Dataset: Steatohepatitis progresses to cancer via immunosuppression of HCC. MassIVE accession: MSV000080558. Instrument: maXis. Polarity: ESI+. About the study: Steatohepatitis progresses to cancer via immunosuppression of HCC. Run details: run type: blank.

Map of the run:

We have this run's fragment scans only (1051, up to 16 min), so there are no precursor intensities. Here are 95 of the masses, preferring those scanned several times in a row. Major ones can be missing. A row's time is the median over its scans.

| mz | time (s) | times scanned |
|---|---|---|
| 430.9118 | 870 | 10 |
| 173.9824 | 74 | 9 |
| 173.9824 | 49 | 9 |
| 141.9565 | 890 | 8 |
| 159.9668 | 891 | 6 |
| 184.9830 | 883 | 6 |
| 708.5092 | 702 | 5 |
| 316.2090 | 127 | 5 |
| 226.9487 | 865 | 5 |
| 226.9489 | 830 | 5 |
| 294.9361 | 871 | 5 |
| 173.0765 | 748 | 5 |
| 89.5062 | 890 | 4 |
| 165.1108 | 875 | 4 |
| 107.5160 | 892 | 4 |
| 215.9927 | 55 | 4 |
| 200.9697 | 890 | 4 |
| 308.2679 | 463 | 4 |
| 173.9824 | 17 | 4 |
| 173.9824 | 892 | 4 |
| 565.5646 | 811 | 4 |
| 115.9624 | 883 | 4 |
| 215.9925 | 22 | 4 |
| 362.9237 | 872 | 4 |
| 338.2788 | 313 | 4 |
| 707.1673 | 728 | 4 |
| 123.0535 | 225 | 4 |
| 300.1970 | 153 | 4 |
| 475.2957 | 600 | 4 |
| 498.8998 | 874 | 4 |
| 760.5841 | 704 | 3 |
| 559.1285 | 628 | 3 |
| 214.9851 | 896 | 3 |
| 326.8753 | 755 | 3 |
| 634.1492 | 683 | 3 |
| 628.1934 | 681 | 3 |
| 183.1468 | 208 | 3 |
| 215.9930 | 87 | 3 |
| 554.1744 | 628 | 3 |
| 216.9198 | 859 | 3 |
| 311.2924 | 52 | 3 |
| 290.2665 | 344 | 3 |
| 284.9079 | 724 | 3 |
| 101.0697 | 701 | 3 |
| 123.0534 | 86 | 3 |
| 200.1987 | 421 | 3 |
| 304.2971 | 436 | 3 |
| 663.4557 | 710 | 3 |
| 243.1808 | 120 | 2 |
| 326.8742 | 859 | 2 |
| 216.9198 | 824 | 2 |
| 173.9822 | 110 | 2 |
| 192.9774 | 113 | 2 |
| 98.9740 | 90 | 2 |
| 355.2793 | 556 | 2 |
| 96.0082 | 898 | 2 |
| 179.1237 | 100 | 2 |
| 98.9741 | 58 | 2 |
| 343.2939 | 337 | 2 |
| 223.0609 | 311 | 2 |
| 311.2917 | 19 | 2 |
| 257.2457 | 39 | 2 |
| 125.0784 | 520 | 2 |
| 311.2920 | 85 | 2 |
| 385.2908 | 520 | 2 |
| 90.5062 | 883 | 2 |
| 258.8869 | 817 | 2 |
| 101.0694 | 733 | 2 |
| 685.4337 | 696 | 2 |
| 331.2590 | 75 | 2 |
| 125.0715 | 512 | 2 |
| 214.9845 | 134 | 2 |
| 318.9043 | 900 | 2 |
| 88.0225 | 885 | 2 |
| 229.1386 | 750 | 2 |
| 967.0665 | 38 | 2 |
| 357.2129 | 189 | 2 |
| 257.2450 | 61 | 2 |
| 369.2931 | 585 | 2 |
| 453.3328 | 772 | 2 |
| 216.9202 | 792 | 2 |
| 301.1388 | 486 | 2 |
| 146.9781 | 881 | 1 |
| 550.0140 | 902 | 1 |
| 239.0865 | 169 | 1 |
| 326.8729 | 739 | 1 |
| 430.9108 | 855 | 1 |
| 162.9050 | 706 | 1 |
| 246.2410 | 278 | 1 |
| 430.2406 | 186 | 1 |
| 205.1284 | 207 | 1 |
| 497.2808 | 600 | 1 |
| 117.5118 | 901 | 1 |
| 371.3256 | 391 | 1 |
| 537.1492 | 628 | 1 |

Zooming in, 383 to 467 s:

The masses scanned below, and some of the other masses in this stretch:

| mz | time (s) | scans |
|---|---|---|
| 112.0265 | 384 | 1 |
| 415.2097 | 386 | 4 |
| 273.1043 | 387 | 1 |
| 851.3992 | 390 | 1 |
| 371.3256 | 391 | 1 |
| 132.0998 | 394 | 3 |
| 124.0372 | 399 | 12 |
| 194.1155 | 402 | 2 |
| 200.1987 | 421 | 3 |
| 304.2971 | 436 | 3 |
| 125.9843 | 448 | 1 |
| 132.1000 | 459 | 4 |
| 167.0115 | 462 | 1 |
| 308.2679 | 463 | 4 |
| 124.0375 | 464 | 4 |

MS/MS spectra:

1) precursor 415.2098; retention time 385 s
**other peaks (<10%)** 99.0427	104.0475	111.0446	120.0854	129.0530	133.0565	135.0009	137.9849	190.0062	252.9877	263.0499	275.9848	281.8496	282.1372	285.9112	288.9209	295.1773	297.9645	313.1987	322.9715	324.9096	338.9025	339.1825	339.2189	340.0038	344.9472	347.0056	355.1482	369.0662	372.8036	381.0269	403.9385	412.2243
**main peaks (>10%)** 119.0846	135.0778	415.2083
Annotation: Ion formula C24H31O6+; adduct and structure open. A better scan would help confirm this. (p = 0.91).
Annotated peaks:
  415.2083 precursor
  339.1825 C18H27O6+ (loss of C6H4)
  129.0530 C6H9O3+
  119.0846 C9H11+
  99.0427 C5H7O2+

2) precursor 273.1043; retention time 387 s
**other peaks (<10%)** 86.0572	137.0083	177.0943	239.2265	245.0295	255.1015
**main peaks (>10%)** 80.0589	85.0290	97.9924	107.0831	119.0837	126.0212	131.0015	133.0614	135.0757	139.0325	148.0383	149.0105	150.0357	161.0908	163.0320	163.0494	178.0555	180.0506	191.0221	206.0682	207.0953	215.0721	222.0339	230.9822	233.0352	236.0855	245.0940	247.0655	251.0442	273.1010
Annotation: No confident formula. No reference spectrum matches.

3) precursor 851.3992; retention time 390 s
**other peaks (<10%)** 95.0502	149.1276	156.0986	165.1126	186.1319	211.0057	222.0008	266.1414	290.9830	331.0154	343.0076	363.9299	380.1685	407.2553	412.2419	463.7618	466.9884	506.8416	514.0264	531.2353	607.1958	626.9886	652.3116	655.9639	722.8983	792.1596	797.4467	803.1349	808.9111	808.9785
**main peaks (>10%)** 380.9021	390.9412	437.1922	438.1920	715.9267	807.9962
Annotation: Best ion formula, uncertain: C48H60NaO12+. A better scan would help confirm this. (p = 0.77).
Annotated peaks:
  607.1958 C34H32NaO9+
  165.1126 C7H17O4+
  95.0502 C6H7O+

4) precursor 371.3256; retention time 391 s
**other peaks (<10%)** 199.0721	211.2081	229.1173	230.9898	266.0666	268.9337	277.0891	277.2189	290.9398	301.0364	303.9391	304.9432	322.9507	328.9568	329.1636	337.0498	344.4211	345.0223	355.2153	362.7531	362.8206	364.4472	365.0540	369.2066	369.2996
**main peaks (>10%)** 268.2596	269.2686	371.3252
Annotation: Ion formula C21H43N2O3+; adduct and structure open. A better scan would help confirm this. Some main peaks are unassigned, so the spectrum may be mixed.

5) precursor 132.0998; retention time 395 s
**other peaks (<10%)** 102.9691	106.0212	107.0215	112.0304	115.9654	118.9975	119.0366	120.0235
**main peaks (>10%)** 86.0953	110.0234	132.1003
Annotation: Neutral losses: CH2O2 to 86.0953. No confident formula. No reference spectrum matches.

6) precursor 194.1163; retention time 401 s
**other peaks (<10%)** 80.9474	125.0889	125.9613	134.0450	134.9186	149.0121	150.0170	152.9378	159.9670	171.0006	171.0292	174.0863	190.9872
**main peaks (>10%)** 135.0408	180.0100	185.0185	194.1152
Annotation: Ion formula C11H16NO2+; adduct and structure open. A better scan would help confirm this.

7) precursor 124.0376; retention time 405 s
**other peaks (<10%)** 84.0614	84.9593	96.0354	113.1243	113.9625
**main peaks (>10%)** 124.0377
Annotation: Likely inorganic or metal-containing ion. A better scan would help confirm this. (p = 0.76)

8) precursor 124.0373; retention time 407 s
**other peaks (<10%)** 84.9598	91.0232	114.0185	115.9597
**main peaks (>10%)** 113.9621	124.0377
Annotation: Likely inorganic or metal-containing ion. A better scan would help confirm this. (p = 0.71)

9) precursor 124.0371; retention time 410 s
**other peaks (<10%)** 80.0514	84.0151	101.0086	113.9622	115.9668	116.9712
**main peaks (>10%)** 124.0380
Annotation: Likely inorganic or metal-containing ion. A better scan would help confirm this. (p = 0.68)

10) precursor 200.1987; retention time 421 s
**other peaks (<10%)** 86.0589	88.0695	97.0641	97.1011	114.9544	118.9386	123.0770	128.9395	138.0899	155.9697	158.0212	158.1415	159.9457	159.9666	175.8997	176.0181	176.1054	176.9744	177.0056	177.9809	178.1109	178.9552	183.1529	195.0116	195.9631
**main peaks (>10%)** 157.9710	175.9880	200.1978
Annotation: No confident formula. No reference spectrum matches.

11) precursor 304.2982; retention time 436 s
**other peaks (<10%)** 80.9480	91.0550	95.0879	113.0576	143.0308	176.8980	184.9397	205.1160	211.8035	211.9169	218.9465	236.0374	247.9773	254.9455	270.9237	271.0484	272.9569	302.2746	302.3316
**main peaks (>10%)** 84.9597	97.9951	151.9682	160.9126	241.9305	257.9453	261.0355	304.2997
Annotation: Ion formula C21H38N+; adduct and structure open. A better scan would help confirm this.

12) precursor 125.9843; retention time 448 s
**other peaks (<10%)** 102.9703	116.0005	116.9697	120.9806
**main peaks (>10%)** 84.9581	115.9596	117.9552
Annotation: Probably not a sample metabolite as such: calcium adduct ion, CaC3H4NO2+. (p = 0.89)

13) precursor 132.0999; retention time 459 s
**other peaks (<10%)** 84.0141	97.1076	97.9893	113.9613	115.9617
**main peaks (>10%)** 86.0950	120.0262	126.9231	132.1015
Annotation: Neutral losses: CH2O2 to 86.0950. No confident formula. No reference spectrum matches.

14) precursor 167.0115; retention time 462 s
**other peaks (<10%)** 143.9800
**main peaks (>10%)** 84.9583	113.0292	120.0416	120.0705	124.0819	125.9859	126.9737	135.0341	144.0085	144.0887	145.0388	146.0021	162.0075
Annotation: Likely inorganic or metal-containing ion. A better scan would help confirm this. (p = 0.72)

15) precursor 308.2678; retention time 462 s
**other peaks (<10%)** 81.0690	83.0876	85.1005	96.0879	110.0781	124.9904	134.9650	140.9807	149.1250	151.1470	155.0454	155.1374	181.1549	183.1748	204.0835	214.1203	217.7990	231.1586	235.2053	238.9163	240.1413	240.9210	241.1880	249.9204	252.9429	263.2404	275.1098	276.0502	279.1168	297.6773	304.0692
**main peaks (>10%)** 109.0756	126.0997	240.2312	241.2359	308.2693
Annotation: Ion C18H34N3O+, likely [M+H]+ of C18H33N3O; structure open. A better scan would help confirm this. (p = 0.71).
Annotated peaks:
  308.2693 precursor
  240.2312 C15H30NO+ (loss of C3H4N2)
  109.0756 C6H9N2+
  81.0690 C6H9+
Candidates for C18H33N3O [M+H]+, with the chance of each:
  CCCCCCCCCCCC(=O)NCCCn1cccn1 (in silico), p=0.10
  something else, p=0.90

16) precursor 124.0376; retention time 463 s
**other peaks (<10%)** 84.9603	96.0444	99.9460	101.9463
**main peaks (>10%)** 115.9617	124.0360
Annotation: Likely inorganic or metal-containing ion. A better scan would help confirm this. (p = 0.76)

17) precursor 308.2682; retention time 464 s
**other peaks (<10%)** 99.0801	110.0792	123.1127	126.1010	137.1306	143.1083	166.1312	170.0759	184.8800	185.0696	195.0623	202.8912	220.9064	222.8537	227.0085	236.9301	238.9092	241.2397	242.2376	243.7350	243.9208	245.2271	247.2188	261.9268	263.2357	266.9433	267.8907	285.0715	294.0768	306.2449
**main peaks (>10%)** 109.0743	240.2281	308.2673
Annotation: Ion formula C18H34N3O+; adduct and structure open. A better scan would help confirm this.

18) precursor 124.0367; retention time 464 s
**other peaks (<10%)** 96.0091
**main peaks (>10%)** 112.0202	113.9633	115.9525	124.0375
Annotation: Likely inorganic or metal-containing ion. A better scan would help confirm this. (p = 0.77)

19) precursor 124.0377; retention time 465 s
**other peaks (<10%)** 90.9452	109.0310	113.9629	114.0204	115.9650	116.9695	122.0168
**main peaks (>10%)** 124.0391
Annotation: Likely inorganic or metal-containing ion. A better scan would help confirm this. (p = 0.75)

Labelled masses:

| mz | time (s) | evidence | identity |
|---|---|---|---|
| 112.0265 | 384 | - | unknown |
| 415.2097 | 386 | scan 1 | probably C24H31O6+ |
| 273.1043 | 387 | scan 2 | unknown |
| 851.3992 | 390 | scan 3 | tentatively C48H60NaO12+ |
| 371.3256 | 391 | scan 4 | probably C21H43N2O3+ (the spectrum may be mixed) |
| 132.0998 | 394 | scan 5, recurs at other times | unknown (perhaps background, or a peak's tail) |
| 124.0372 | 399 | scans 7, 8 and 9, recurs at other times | probably an inorganic or metal-containing ion (perhaps background, or a peak's tail) |
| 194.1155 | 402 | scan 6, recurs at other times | probably C11H16NO2+ (perhaps background, or a peak's tail) |
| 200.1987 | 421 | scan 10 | unknown |
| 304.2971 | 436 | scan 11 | probably C21H38N+ |
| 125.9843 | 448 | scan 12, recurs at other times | probably a calcium adduct ion (perhaps background, or a peak's tail) |
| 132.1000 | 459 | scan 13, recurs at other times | unknown (perhaps background, or a peak's tail) |
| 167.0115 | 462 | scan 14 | probably an inorganic or metal-containing ion |
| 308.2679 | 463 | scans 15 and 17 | probably C18H33N3O [M+H]+ |
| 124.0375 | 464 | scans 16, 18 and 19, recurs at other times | probably an inorganic or metal-containing ion (perhaps background, or a peak's tail) |